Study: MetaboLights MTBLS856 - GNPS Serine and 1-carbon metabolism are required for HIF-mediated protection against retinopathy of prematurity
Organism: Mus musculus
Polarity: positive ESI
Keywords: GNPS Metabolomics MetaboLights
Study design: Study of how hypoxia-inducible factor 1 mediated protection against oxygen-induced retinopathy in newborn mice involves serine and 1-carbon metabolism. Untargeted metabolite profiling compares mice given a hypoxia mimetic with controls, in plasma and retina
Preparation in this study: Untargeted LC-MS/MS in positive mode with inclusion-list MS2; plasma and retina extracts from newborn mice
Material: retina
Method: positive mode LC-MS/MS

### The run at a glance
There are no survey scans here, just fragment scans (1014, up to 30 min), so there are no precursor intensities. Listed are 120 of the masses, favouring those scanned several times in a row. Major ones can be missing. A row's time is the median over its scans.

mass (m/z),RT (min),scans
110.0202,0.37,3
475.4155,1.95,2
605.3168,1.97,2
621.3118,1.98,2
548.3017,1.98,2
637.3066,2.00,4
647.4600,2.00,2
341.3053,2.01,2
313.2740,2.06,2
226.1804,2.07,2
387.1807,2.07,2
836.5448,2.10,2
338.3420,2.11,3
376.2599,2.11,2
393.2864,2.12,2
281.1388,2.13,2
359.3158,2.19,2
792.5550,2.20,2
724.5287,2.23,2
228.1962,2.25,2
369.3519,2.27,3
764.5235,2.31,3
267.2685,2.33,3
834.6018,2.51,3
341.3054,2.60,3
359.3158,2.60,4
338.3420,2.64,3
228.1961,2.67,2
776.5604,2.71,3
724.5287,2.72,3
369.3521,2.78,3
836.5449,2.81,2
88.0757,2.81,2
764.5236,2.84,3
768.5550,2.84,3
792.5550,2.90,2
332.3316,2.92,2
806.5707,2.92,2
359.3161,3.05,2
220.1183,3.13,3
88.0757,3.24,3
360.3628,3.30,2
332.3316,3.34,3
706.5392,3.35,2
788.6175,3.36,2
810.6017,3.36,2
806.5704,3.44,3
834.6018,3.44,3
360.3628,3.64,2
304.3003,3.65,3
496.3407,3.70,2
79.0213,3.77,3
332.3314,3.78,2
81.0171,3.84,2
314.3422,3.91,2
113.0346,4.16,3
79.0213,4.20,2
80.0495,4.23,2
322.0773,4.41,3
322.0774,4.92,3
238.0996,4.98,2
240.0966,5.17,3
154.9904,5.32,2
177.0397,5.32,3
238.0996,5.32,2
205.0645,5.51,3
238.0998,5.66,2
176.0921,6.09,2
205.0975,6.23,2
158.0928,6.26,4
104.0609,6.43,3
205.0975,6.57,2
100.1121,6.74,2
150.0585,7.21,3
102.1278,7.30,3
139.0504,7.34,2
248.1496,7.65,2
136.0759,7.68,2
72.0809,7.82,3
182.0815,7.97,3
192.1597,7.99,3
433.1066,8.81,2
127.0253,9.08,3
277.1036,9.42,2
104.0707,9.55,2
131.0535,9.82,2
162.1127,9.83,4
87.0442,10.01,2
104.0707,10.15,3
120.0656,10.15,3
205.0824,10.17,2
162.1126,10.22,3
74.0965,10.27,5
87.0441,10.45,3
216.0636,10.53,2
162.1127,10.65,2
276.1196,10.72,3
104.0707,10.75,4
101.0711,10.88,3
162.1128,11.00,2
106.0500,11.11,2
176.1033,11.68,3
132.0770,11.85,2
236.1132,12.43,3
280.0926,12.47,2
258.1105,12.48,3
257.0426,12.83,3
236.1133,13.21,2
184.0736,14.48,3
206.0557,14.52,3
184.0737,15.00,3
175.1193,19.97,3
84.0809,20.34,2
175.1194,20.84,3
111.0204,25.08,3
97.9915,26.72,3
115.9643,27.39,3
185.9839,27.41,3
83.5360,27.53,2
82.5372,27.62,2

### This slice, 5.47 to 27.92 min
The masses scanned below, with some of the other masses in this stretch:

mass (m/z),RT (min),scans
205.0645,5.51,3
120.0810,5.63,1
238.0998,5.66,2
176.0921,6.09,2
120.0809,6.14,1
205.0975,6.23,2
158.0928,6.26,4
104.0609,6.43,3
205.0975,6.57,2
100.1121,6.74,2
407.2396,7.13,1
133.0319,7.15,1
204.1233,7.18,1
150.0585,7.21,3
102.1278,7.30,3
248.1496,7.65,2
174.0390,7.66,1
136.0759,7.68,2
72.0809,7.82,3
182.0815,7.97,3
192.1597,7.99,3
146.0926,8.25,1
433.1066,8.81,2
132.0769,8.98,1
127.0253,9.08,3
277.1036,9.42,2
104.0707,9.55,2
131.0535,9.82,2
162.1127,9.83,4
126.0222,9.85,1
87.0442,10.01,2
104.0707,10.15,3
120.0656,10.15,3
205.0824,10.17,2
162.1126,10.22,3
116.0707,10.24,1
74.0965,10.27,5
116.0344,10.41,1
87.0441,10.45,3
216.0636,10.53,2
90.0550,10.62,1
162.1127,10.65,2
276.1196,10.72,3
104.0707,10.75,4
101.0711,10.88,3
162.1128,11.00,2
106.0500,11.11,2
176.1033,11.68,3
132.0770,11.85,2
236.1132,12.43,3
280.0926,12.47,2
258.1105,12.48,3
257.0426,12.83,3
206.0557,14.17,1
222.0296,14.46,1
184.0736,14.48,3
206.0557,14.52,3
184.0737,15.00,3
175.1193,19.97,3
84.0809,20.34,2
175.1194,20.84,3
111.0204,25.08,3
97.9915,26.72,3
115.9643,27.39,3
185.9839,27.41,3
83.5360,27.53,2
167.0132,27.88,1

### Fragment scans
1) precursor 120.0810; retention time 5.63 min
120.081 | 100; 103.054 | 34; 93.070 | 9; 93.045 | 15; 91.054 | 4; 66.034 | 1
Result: Composition C8H10N+; not identified further. Confidence 1.00.
Fragment ions: 91.054 C7H7+ loss of CH3N; 93.070 C7H9+ loss of HCN; 103.054 C8H7+ loss of NH3; 120.081 C8H10N+ precursor

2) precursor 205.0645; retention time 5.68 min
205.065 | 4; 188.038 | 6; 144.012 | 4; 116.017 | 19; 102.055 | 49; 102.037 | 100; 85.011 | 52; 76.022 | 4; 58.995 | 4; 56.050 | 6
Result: Level 3: related to the [M+H]+ ion of Cys-gly, NC(CS)C(=O)NCC(=O)O, with +C2H2 (+26.0157 Da). Ion C7H13N2O3S+, neutral C7H12N2O3S. Reads as C2H2 more (two carbons and a double bond). The formula is firmer than the structure.
Fragment ions: 58.995 C2H3S+ loss of C5H10N2O3; 76.022 C2H6NS+ loss of C5H7NO3; 85.011 C4H5S+ loss of C3H8N2O3; 102.037 C4H8NS+ loss of C3H5NO3; 102.055 C4H8NO2+ loss of C3H5NOS; 116.017 C4H6NOS+ loss of C3H7NO2; 144.012 C5H6NO2S+ loss of C2H7NO; 188.038 C7H10NO3S+ loss of NH3; 205.065 C7H13N2O3S+ precursor

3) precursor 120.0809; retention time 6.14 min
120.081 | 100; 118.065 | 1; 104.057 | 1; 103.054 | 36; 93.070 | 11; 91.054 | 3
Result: Composition C8H10N+; not identified further. Confidence 1.00.
Fragment ions: 91.054 C7H7+ loss of CH3N; 93.070 C7H9+ loss of HCN; 103.054 C8H7+ loss of NH3; 120.081 C8H10N+ precursor

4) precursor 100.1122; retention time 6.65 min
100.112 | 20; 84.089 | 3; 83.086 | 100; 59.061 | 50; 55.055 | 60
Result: Composition C6H14N+; not identified further. Confidence 1.00. Likely class: Organonitrogen compounds.
Fragment ions: 55.055 C4H7+ loss of C2H7N; 83.086 C6H11+ loss of NH3; 100.112 C6H14N+ precursor

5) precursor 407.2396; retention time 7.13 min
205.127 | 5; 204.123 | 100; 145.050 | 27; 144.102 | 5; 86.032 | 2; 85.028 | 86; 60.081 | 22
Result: Composition C18H35N2O8+; not identified further. Confidence 0.98.
Fragment ions: 60.081 C3H10N+; 85.028 C4H5O2+; 144.102 C7H14NO2+; 145.050 C6H9O4+; 204.123 C9H18NO4+

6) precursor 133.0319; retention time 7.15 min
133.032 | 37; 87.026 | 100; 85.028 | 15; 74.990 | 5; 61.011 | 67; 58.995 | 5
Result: Likely formula C5H8O2S ([M+H]+, ion C5H9O2S+). Confidence 0.92.
Ranked candidates for C5H8O2S [M+H]+: 3-methylsulfanyloxolan-2-one, CSC1CCOC1=O 0.42; not listed 0.58
Fragment ions: 58.995 C2H3S+ loss of C3H6O2; 61.011 C2H5S+ loss of C3H4O2; 74.990 C2H3OS+ loss of C3H6O; 85.028 C4H5O2+ loss of CH4S; 87.026 C4H7S+ loss of CH2O2; 133.032 C5H9O2S+ precursor

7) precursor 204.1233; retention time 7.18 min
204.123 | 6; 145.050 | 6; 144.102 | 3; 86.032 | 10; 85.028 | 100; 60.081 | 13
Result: Level 2: Acetylcarnitine | C9H18NO4 | [M]+ | CC(=O)OC(CC(=O)O)C[N+](C)(C)C Lipid shorthand: CAR 2:0.
Fragment ions: 60.081 C3H10N+ protonated trimethylamine; 85.028 C4H5O2+ acylcarnitine marker; 144.102 C7H14NO2+ loss of C2H4O2; 145.050 C6H9O4+ from *CC(CC(=O)O)OC(C)=O; 204.123 C9H18NO4+ precursor

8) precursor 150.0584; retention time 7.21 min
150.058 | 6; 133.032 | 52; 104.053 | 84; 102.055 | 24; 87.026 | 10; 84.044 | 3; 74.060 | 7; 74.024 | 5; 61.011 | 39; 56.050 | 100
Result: Methionine, C5H11NO2S, [M+H]+, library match (level 2). SMILES CSCCC(N)C(=O)O.
Fragment ions: 56.050 C3H6N+ loss of C2H6O2S; 61.011 C2H5S+ loss of C3H7NO2; 74.024 C2H4NO2+ loss of C3H8S; 74.060 C3H8NO+ loss of C2H4OS; 84.044 C4H6NO+; 87.026 C4H7S+ loss of CH5NO2; 102.055 C4H8NO2+ loss of CH4S; 104.053 C4H10NS+ loss of CH2O2; 133.032 C5H9O2S+ loss of NH3; 150.058 C5H12NO2S+ precursor

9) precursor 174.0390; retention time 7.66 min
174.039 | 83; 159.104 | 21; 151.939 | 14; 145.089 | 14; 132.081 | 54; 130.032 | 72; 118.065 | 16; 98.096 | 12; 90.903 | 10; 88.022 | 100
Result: Formula: undetermined. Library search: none.

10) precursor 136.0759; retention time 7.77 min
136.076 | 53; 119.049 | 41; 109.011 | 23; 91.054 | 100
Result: Composition C8H10NO+; not identified further. Possibly formed in the source. Confidence 0.99.
Fragment ions: 91.054 C7H7+ loss of CH3NO; 119.049 C8H7O+ loss of NH3; 136.076 C8H10NO+ precursor

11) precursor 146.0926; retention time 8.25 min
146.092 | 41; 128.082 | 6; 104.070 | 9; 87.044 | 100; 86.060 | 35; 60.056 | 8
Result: [M+H]+ of 4-guanidinobutanoic acid (C5H11N3O2); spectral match. N=C(N)NCCCC(=O)O.
Fragment ions: 86.060 C4H8NO+ loss of CH4N2O; 87.044 C4H7O2+ from *CCCC(=O)O; 104.070 C4H10NO2+ loss of CH2N2; 128.082 C5H10N3O+ loss of H2O; 146.092 C5H12N3O2+ precursor

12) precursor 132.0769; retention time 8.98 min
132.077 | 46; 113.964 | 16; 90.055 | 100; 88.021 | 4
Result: Likely formula C4H9N3O2 ([M+H]+, ion C4H10N3O2+). Confidence 0.98. Likely class: Carboxylic acids and derivatives.
Ranked candidates for C4H9N3O2 [M+H]+: Creatine, CN(CC(=O)O)C(=N)N 0.32; 2-carbamimidamidopropanoic acid, CC(NC(=N)N)C(=O)O 0.03; not listed 0.65
Fragment ions: 90.055 C3H8NO2+ loss of CH2N2; 132.077 C4H10N3O2+ precursor

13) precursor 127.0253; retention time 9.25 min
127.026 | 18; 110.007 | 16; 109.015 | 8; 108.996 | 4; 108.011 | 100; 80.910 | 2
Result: Likely formula C2H7NO3S ([M+H]+, ion C2H8NO3S+). The selected precursor is its M+1 isotope peak. Confidence 0.87.

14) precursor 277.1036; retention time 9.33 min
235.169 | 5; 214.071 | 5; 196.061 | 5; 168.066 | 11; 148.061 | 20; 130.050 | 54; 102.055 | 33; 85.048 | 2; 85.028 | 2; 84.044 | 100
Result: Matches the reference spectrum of .gamma.-Glutamyl-L-glutamic Acid. Formula C10H16N2O7, ion [M+H]+, structure NC(CCC(=O)NC(CCC(=O)O)C(=O)O)C(=O)O.
Fragment ions: 84.044 C4H6NO+ loss of C6H11NO6; 85.028 C4H5O2+ loss of C6H12N2O5; 102.055 C4H8NO2+ from *CCC(N)C(=O)O; 130.050 C5H8NO3+ from *C(=O)CCC(N)C(=O)O; 148.061 C5H10NO4+ from *NC(CCC(=O)O)C(=O)O; 168.066 C8H10NO3+ loss of C2H7NO4; 196.061 C9H10NO4+; 214.071 C9H12NO5+ loss of CH5NO2

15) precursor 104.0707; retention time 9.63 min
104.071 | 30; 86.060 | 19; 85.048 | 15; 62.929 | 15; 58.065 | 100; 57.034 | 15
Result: Likely formula C4H9NO2 ([M+H]+, ion C4H10NO2+). Confidence 0.94.
Ranked candidates for C4H9NO2 [M+H]+: 3-aminoisobutanoic acid, CC(CN)C(=O)O 0.27; not listed 0.73
Fragment ions: 57.034 C3H5O+ loss of CH5NO; 58.065 C3H8N+ loss of CH2O2; 86.060 C4H8NO+ loss of H2O; 104.071 C4H10NO2+ precursor

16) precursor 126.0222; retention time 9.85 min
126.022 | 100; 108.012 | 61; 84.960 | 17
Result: Likely Taurine, NCCS(=O)(=O)O or a close isomer (C2H7NO3S, [M+H]+). Confidence 0.77.
Ranked candidates for C2H7NO3S [M+H]+: Taurine, NCCS(=O)(=O)O 0.38; not listed 0.62
Fragment ions: 108.012 C2H6NO2S+ loss of H2O; 126.022 C2H8NO3S+ precursor

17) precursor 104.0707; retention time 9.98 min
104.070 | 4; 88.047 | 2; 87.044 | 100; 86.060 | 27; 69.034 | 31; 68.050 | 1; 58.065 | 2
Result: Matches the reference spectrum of gamma-Aminobutyric acid. Formula C4H9NO2, ion [M+H]+, structure NCCCC(=O)O. The spectrum does not separate it from 3-aminoisobutanoic acid (CC(CN)C(=O)O). Class: Carboxylic acids and derivatives.
Fragment ions: 68.050 C4H6N+ loss of 2 H2O; 69.034 C4H5O+ loss of H2O + NH3; 86.060 C4H8NO+ loss of H2O; 87.044 C4H7O2+ loss of NH3; 104.070 C4H10NO2+ precursor

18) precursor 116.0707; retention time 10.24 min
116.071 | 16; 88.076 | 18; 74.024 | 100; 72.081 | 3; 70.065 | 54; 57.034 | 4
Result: Likely formula C5H9NO2 ([M+H]+, ion C5H10NO2+). Confidence 0.91. Likely class: Carboxylic acids and derivatives.
Ranked candidates for C5H9NO2 [M+H]+: 3-amino-5-methyloxolan-2-one, CC1CC(N)C(=O)O1 0.22; not listed 0.78
Fragment ions: 70.065 C4H8N+ loss of CH2O2; 74.024 C2H4NO2+ loss of C3H6; 88.076 C4H10NO+ loss of CO; 116.071 C5H10NO2+ precursor

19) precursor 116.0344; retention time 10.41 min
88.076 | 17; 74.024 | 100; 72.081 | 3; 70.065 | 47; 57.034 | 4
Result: Composition C4H6NO3+; not identified further. Confidence 0.99.
Fragment ions: 74.024 C2H4NO2+ loss of C2H2O

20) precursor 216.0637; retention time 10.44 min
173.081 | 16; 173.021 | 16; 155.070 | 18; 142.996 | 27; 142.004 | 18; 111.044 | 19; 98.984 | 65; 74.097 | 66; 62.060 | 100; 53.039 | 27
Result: Likely glycerol-3-phosphoethanolamine, NCCOP(=O)(O)OCC(O)CO (C5H14NO6P, [M+H]+). Confidence 0.90. Likely class: Glycerophospholipids.
Ranked candidates for C5H14NO6P [M+H]+: glycerol-3-phosphoethanolamine, NCCOP(=O)(O)OCC(O)CO 0.90; not listed 0.10
Fragment ions: 53.039 C4H5+; 62.060 C2H8NO+ loss of C3H7O5P; 74.097 C4H12N+ loss of CH3O6P; 98.984 H4O4P+ loss of C5H11NO2; 173.021 C3H10O6P+ loss of C2H5N

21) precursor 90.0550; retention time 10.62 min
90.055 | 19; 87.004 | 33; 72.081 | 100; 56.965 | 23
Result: Tentative composition C3H8NO2+. Some main peaks are unassigned, so the spectrum may be mixed.

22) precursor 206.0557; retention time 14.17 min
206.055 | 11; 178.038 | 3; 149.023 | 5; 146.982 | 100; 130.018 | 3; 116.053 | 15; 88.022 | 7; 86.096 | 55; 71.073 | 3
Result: Likely Phosphocholine, C[N+](C)(C)CCOP(=O)([O-])O (C5H14NO4P, [M+Na]+). Confidence 0.78.
Ranked candidates for C5H14NO4P [M+Na]+: Phosphocholine, C[N+](C)(C)CCOP(=O)([O-])O 0.78; not listed 0.22
Fragment ions: 86.096 C5H12N+ loss of H2NaO4P; 146.982 C2H5NaO4P+ loss of C3H9N; 206.055 C5H14NNaO4P+ precursor

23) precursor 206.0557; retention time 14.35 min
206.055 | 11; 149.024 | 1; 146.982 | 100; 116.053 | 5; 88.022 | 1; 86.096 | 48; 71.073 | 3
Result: Likely Phosphocholine, C[N+](C)(C)CCOP(=O)([O-])O (C5H14NO4P, [M+Na]+). Confidence 0.89. Likely class: Organic phosphoric acids and derivatives.
Ranked candidates for C5H14NO4P [M+Na]+: Phosphocholine, C[N+](C)(C)CCOP(=O)([O-])O 0.89; not listed 0.11
Fragment ions: 86.096 C5H12N+ loss of H2NaO4P; 146.982 C2H5NaO4P+ loss of C3H9N; 206.055 C5H14NNaO4P+ precursor

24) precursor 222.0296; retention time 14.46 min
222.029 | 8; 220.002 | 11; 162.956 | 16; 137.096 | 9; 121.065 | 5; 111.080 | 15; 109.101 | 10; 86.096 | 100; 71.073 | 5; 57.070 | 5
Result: Elutes with scan 23, and together they fit one molecule, C5H14NO4P, as [M+Na]+ there and [M+K]+ here. Likely Phosphocholine, C[N+](C)(C)CCOP(=O)([O-])O (C5H14NO4P, [M+K]+). Confidence 0.83.
Ranked candidates for C5H14NO4P [M+K]+: Phosphocholine, C[N+](C)(C)CCOP(=O)([O-])O 0.83; not listed 0.17
Fragment ions: 57.070 C4H9+ loss of CH5KNO4P; 86.096 C5H12N+ loss of H2KO4P; 162.956 C2H5KO4P+ loss of C3H9N; 222.029 C5H14KNO4P+ precursor

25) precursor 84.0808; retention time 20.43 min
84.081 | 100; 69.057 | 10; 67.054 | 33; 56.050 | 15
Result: Composition C5H10N+; not identified further. A better scan would help confirm this. Confidence 0.97.
Fragment ions: 56.050 C3H6N+ loss of C2H4; 67.054 C5H7+ loss of NH3; 84.081 C5H10N+ precursor

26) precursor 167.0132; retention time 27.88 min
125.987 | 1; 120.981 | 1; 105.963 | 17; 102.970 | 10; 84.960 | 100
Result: Likely inorganic or metal-containing ion. Confidence 0.65.

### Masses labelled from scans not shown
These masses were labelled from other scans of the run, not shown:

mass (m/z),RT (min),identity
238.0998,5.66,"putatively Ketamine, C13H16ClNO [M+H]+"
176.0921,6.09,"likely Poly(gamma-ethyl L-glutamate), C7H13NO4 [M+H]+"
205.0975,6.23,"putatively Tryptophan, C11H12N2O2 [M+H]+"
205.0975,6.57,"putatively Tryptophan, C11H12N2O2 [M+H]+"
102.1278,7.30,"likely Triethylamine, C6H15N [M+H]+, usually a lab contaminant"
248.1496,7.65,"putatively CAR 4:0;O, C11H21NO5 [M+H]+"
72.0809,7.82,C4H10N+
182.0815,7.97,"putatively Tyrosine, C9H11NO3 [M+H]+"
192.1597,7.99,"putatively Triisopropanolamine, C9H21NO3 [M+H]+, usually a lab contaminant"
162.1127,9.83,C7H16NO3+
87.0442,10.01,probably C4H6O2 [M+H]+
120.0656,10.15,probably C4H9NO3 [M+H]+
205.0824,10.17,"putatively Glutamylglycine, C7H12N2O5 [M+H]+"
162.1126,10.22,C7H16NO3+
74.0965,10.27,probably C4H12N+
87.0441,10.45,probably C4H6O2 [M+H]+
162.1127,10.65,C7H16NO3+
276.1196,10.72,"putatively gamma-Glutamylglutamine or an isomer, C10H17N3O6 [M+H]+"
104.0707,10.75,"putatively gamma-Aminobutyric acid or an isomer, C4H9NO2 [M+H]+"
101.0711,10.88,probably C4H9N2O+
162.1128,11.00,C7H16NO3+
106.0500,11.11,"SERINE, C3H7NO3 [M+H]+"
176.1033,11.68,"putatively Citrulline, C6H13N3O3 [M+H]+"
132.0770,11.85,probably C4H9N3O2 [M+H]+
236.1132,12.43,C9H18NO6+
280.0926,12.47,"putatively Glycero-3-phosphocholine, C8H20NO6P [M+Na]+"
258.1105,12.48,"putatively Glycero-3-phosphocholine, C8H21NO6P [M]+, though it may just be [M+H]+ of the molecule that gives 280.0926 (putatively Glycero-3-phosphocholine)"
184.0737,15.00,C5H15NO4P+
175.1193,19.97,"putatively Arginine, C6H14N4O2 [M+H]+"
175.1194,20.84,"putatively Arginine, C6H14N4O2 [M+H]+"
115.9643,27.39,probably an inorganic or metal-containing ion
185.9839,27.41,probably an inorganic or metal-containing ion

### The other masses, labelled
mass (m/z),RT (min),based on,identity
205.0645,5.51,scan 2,probably C7H12N2O3S [M+H]+
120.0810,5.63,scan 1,C8H10N+
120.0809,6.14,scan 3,C8H10N+
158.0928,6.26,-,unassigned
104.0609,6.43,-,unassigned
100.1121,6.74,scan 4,C6H14N+
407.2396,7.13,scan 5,C18H35N2O8+
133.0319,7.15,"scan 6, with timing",probably [M+H-NH3]+ of the molecule that gives 150.0585 (putatively Methionine)
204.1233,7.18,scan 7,"putatively Acetylcarnitine, C9H18NO4 [M]+"
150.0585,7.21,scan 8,"putatively Methionine, C5H11NO2S [M+H]+"
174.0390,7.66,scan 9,unassigned
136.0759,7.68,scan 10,C8H10NO+
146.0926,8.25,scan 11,"putatively 4-guanidinobutanoic acid, C5H11N3O2 [M+H]+"
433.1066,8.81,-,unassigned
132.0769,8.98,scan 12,probably C4H9N3O2 [M+H]+
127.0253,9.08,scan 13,perhaps an isotope peak of C2H8NO3S+
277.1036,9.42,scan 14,"putatively .gamma.-Glutamyl-L-glutamic Acid, C10H16N2O7 [M+H]+"
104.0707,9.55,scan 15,probably C4H9NO2 [M+H]+
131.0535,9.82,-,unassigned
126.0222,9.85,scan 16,"likely Taurine or an isomer, C2H7NO3S [M+H]+"
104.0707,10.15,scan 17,"putatively gamma-Aminobutyric acid or an isomer, C4H9NO2 [M+H]+"
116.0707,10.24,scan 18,probably C5H9NO2 [M+H]+
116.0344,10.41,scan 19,C4H6NO3+
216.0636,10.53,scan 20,"likely glycerol-3-phosphoethanolamine, C5H14NO6P [M+H]+"
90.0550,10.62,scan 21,tentatively C3H8NO2+ (the spectrum may be mixed)
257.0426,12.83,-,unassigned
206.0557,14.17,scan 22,"likely Phosphocholine, C5H14NO4P [M+Na]+"
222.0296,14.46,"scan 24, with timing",probably [M+K]+ of the molecule that gives 206.0557 (likely Phosphocholine)
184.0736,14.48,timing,probably [M+H]+ of the molecule that gives 206.0557 (likely Phosphocholine)
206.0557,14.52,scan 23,"likely Phosphocholine, C5H14NO4P [M+Na]+"
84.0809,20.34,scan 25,probably C5H10N+
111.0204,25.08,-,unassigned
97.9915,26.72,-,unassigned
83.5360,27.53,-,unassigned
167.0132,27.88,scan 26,probably an inorganic or metal-containing ion

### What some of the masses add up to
- At 7.21 min, 2 masses probably come from one molecule, putatively Methionine (C5H11NO2S): 150.0585 [M+H]+ and 133.0319 [M+H-NH3]+.
- At 14.52 min, 3 masses probably come from one molecule, likely Phosphocholine (C5H14NO4P): 206.0557 [M+Na]+, 184.0736 [M+H]+ and 222.0296 [M+K]+.